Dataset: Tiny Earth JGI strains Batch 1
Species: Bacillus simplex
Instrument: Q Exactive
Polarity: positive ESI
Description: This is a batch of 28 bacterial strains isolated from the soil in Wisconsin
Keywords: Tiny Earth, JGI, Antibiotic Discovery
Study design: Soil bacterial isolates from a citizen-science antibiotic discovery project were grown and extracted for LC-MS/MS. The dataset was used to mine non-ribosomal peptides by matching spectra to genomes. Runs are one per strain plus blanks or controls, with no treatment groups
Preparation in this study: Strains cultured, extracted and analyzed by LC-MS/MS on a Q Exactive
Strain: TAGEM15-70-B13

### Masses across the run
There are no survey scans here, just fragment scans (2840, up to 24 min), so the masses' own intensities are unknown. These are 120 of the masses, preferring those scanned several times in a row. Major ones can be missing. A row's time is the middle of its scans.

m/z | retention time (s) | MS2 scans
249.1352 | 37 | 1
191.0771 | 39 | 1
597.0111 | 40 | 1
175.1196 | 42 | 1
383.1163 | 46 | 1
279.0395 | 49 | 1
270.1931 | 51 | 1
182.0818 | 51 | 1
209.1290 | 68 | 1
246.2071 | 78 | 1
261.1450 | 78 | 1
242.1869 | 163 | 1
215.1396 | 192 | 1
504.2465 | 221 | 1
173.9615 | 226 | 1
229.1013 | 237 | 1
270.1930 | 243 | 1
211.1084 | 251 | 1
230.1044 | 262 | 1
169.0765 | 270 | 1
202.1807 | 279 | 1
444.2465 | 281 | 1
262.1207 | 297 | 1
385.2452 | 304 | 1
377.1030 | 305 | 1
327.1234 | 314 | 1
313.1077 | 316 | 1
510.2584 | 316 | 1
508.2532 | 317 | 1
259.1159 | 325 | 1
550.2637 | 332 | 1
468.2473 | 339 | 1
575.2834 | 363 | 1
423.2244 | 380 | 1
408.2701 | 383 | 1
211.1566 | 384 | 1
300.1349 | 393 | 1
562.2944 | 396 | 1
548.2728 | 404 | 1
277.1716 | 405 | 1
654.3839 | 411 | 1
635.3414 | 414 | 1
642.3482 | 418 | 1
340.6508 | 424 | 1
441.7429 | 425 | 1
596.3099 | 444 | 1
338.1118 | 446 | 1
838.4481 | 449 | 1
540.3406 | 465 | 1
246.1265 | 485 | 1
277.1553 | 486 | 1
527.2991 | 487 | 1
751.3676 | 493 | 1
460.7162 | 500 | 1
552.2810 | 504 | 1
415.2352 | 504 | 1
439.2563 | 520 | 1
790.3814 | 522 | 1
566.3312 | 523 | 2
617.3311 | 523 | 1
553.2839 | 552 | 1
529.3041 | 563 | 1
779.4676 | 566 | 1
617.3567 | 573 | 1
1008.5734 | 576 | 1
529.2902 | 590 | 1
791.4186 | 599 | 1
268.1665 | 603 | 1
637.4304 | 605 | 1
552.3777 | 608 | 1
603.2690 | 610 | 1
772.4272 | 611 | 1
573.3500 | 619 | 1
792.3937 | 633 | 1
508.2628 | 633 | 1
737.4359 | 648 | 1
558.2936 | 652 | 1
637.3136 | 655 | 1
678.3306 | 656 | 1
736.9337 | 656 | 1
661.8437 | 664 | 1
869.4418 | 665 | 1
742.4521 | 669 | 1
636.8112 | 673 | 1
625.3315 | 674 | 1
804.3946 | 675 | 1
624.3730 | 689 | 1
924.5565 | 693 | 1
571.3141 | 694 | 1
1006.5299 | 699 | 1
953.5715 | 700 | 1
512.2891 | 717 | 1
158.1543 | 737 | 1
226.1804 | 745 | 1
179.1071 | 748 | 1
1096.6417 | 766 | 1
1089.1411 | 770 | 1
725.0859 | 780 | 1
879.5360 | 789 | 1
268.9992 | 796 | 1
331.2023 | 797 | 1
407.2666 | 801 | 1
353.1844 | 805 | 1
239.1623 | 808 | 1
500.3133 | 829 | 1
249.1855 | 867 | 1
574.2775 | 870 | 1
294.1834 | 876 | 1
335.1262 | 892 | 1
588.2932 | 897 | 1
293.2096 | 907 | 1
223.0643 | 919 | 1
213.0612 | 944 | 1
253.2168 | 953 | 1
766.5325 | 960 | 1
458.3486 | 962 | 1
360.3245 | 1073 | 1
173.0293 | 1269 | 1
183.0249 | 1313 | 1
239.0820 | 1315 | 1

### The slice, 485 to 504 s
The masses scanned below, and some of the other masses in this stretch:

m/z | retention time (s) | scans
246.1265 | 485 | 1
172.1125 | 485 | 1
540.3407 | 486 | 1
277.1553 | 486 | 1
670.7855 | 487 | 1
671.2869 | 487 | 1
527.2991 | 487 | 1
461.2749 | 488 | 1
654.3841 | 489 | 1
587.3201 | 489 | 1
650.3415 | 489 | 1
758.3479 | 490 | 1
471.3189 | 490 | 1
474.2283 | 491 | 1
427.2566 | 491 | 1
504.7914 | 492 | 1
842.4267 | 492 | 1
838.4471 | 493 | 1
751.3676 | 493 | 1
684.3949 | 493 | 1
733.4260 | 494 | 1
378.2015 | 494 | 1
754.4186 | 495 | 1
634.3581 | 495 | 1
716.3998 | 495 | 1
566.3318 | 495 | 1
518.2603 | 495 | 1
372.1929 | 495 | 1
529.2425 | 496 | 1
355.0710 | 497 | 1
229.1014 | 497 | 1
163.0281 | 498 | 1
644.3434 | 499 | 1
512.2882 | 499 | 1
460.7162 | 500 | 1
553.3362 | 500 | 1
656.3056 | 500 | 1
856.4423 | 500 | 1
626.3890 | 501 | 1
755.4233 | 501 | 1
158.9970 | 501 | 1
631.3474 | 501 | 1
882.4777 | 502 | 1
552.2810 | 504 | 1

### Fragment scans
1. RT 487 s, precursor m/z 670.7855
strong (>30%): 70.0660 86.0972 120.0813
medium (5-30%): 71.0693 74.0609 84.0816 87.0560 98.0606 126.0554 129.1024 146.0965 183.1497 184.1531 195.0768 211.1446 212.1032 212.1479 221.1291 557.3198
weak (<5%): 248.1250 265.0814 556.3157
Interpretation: Fragments with one fitting formula: 129.1024 C6H13N2O+, 120.0813 C8H10N+, 87.0560 C3H7N2O+, 86.0972 C5H12N+, 84.0816 C5H10N+. No formula scored well. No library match.

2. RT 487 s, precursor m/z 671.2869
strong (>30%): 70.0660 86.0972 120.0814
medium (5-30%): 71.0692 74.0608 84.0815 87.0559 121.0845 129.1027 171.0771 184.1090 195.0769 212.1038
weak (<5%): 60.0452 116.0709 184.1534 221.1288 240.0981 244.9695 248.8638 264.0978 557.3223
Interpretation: Fragments with one fitting formula: 129.1027 C6H13N2O+, 120.0814 C8H10N+, 86.0972 C5H12N+, 84.0815 C5H10N+, 74.0608 C3H8NO+. No formula scored well. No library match.

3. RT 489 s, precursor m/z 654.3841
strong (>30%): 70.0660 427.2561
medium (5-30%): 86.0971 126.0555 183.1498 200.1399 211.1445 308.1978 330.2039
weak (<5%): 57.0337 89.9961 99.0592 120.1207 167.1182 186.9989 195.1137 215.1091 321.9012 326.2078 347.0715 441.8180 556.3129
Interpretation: C30H52N7O9+; most likely C30H51N7O9 as [M+H]+. No structure assigned. Likely class: Polypeptides.
Structure candidates for C30H51N7O9 [M+H]+, most likely first:
CCC(C)C(NC(=O)C(N)CC(N)=O)C(=O)N1CCCC1C(=O)N1CCCC1C(=O)NC(CC(C)C)C(=O)NC(C(=O)O)C(C)O: 0.52
CC(C)CC(NC(=O)C1CCCN1C(=O)C1CCCN1C(=O)C(CC(C)C)NC(=O)C(N)CC(N)=O)C(=O)NC(C(=O)O)C(C)O: 0.06
CCC(C)C(NC(=O)C1CCCN1C(=O)C1CCCN1C(=O)C(NC(=O)C(N)CC(N)=O)C(C)CC)C(=O)NC(C(=O)O)C(C)O (in silico): 0.03
something else: 0.39

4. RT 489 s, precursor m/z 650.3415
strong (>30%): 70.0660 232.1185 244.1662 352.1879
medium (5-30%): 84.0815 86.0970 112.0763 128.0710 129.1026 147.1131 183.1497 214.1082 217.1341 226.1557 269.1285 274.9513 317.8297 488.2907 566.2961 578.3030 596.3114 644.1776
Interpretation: Losses from the precursor: 3 H2O to 596.3114. Fragments with one fitting formula: 147.1131 C6H15N2O2+, 129.1026 C6H13N2O+, 128.0710 C6H10NO2+, 86.0970 C5H12N+, 84.0815 C5H10N+. No formula scored well. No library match.

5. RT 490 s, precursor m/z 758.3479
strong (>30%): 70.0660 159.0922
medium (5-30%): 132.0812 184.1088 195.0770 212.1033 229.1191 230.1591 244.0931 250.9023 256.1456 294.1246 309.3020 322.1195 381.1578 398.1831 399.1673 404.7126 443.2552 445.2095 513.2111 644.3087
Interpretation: C34H48N9O11+; most likely C34H47N9O11 as [M+H]+. No structure assigned. Likely class: Polypeptides. This scan alone may not settle the call.

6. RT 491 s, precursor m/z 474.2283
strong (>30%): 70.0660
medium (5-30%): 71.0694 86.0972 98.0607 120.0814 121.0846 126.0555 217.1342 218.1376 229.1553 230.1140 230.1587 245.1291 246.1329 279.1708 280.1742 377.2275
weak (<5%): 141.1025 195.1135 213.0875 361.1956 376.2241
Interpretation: Fragments with one fitting formula: 126.0555 C6H8NO2+, 120.0814 C8H10N+, 98.0607 C5H8NO+, 86.0972 C5H12N+. No formula scored well. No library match.

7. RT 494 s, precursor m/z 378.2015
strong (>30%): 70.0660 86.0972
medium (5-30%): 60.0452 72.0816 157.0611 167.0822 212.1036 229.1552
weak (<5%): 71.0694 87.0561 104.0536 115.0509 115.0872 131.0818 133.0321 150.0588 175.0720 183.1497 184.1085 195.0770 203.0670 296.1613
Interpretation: Fragments with one fitting formula: 167.0822 C8H11N2O2+, 157.0611 C6H9N2O3+, 86.0972 C5H12N+, 72.0816 C4H10N+. No formula scored well. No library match.

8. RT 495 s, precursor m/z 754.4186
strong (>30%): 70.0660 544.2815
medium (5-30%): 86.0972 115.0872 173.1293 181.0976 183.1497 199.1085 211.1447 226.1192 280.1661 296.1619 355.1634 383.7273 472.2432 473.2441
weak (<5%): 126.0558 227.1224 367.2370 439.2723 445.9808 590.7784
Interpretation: C35H60N7O9S+; most likely C35H59N7O9S as [M+H]+. No structure assigned. Likely class: Polypeptides.

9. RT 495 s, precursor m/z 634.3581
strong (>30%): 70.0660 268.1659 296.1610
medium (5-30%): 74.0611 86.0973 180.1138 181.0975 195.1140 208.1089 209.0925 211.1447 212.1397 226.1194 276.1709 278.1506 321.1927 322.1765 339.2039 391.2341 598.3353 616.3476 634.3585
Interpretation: Fragment formulas: 296.1610 C14H22N3O4+, 268.1659 C13H22N3O3+, 70.0660 C4H8N+. C30H48N7O8+; most likely C30H47N7O8 as [M+H]+. No structure assigned. Likely class: Carboxylic acids and derivatives.

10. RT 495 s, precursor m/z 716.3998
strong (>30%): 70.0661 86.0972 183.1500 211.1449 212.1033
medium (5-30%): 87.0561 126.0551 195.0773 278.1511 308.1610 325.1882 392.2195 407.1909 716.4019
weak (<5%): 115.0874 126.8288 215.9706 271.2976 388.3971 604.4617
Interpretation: C35H54N7O9+; most likely C35H53N7O9 as [M+H]+. No structure assigned.

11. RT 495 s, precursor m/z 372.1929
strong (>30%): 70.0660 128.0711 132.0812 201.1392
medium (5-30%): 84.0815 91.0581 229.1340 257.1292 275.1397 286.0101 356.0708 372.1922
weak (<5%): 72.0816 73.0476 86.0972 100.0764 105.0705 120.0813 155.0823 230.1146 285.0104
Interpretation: C20H26N3O4+; most likely C20H25N3O4 as [M+H]+. No structure assigned. Likely class: Carboxylic acids and derivatives.
Structure candidates for C20H25N3O4 [M+H]+, most likely first:
O=C(O)C1CCCN1C(=O)C(Cc1ccccc1)N1CN2CCCC2C1=O (in silico): 0.10
something else: 0.90

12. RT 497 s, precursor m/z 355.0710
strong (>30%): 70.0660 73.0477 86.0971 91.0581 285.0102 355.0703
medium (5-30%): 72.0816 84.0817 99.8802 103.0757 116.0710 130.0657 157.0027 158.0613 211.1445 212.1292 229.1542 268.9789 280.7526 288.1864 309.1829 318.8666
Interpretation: Reads as siloxane background ion. May be an in-source fragment.

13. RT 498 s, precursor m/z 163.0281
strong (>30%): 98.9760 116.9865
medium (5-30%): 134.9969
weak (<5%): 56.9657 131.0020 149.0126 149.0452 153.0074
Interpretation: Reads as inorganic or metal-containing ion.

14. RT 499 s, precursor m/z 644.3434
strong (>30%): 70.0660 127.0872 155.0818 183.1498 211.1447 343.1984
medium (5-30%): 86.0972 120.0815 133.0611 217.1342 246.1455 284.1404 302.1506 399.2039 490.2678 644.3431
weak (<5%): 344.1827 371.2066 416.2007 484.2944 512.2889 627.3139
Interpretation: Assigned product ions: 343.1984 C15H27N4O5+, 183.1498 C10H19N2O+, 70.0660 C4H8N+. C31H46N7O8+; most likely C31H45N7O8 as [M+H]+. No structure assigned. Likely class: Polypeptides.

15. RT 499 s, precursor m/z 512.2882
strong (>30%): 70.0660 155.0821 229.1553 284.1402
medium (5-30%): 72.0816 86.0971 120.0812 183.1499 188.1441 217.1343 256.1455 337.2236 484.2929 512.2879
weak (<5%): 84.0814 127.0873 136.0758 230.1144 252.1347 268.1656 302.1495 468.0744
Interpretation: Losses from the precursor: CO to 484.2929. C27H38N5O5+; most likely C27H37N5O5 as [M+H]+. No structure assigned.

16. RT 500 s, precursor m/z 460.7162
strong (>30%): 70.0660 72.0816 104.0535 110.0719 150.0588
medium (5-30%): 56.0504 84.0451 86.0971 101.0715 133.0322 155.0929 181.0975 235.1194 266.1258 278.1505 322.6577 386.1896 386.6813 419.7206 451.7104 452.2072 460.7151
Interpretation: Fragments with one fitting formula: 155.0929 C6H11N4O+, 110.0719 C5H8N3+, 101.0715 C4H9N2O+, 86.0971 C5H12N+, 84.0451 C4H6NO+. No formula scored well. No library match.

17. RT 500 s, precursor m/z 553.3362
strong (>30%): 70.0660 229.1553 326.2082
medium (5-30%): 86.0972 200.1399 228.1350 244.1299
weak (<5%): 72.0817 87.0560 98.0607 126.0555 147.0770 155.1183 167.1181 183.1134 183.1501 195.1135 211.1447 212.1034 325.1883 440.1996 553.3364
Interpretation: Tentatively CCC(C)C(NC(=O)C(N)CC(N)=O)C(=O)N1CCCC1C(=O)N1CCCC1C(=O)NC(CC(C)C)C(=O)O or a related isomer (C26H44N6O7, [M+H]+). Likely class: Polypeptides. This scan alone may not settle the call.

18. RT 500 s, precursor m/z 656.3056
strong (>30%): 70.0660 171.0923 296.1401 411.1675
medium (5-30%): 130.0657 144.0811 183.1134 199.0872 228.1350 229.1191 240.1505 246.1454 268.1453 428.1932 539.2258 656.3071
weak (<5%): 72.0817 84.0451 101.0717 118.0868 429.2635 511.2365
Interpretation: Assigned product ions: 296.1401 C17H18N3O2+, 171.0923 C11H11N2+, 70.0660 C4H8N+. C31H42N7O9+; most likely C31H41N7O9 as [M+H]+. No structure assigned.
Structure candidates for C31H41N7O9 [M+H]+, most likely first:
CC(C)C(NC(=O)C(CCC(N)=O)NC(=O)C(CC(=O)O)NC(=O)C1Cc2c([nH]c3ccccc23)CN1C(=O)C1CCCN1)C(=O)O (in silico): 0.11
something else: 0.89

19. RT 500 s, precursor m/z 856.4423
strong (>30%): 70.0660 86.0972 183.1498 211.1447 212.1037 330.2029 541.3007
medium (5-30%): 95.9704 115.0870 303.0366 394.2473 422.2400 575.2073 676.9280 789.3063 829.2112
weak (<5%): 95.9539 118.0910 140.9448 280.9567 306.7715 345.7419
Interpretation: Best ion formula, uncertain: C37H62N9O14+.

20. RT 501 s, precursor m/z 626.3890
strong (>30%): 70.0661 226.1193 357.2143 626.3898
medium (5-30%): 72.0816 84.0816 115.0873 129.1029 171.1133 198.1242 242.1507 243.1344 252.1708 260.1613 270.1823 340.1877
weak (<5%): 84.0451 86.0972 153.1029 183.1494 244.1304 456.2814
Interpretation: Fragments with one fitting formula: 171.1133 C8H15N2O2+, 129.1029 C6H13N2O+, 115.0873 C5H11N2O+, 84.0816 C5H10N+. No formula scored well. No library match.

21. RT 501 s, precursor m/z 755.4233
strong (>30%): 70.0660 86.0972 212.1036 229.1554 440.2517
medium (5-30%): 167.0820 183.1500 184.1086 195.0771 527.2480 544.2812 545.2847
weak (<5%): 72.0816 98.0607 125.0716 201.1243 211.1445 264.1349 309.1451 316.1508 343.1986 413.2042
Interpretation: Best ion formula, uncertain: C35H60N7O9S+. The selected precursor is its M+1 isotope peak.

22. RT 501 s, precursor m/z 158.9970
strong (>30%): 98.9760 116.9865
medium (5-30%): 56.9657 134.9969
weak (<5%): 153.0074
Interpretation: Reads as inorganic or metal-containing ion.

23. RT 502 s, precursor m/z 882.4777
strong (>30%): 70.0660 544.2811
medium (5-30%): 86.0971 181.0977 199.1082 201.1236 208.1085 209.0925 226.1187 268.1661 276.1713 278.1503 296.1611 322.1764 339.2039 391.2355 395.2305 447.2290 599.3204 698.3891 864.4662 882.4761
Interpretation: Losses from the precursor: H2O to 864.4662. Fragments with one fitting formula: 86.0971 C5H12N+. No formula scored well. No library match.

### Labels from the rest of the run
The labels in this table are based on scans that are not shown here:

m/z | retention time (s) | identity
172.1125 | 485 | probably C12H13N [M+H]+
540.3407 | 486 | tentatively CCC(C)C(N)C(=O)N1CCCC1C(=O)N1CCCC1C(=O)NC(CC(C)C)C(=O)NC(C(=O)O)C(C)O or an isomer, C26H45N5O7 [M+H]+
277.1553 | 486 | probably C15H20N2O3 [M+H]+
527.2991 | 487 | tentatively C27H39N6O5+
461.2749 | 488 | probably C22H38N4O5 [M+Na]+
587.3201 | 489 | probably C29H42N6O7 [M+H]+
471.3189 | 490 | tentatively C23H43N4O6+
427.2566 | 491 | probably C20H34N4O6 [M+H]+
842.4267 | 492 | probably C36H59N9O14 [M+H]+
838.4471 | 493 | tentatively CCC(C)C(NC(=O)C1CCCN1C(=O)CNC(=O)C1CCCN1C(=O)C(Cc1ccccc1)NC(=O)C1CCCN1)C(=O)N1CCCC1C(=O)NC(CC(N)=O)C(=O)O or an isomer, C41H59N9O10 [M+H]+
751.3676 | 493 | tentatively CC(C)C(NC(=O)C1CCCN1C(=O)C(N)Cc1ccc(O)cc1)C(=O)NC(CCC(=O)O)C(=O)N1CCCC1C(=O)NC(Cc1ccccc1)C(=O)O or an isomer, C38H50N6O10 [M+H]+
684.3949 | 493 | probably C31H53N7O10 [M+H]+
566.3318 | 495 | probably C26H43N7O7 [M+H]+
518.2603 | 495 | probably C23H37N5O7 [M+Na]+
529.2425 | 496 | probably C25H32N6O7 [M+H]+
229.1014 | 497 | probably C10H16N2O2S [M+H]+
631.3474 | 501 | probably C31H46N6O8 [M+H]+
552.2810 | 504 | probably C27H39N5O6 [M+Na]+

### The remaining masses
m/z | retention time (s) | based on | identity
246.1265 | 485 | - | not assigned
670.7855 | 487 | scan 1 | not assigned
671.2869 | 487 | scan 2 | not assigned
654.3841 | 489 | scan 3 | probably C30H51N7O9 [M+H]+
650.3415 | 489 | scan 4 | not assigned
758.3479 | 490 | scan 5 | probably C34H47N9O11 [M+H]+
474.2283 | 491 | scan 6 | not assigned
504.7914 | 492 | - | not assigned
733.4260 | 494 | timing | probably [M+NH4]+ of the molecule that gives 716.3998 (C35H53N7O9)
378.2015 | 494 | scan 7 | not assigned
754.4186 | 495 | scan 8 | probably C35H59N7O9S [M+H]+
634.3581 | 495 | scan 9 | probably C30H47N7O8 [M+H]+
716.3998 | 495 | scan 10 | probably C35H53N7O9 [M+H]+
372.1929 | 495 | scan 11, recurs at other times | probably C20H25N3O4 [M+H]+ (perhaps background, or a peak's tail)
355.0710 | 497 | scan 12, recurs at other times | probably a siloxane background ion (perhaps background, or a peak's tail)
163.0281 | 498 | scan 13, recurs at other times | probably an inorganic or metal-containing ion (perhaps background, or a peak's tail)
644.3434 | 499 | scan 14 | probably C31H45N7O8 [M+H]+
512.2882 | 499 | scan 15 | probably C27H37N5O5 [M+H]+
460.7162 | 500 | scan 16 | not assigned
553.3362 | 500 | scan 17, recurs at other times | tentatively CCC(C)C(NC(=O)C(N)CC(N)=O)C(=O)N1CCCC1C(=O)N1CCCC1C(=O)NC(CC(C)C)C(=O)O or an isomer, C26H44N6O7 [M+H]+ (perhaps background, or a peak's tail)
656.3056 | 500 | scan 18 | probably C31H41N7O9 [M+H]+
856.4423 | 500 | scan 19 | tentatively C37H62N9O14+
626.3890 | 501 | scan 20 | not assigned
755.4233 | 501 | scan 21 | perhaps an isotope peak of C35H60N7O9S+
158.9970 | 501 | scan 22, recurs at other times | probably an inorganic or metal-containing ion (perhaps background, or a peak's tail)
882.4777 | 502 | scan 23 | not assigned

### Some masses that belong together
- At 495 s, 2 masses probably come from one molecule, C35H53N7O9: 716.3998 [M+H]+ and 733.4260 [M+NH4]+.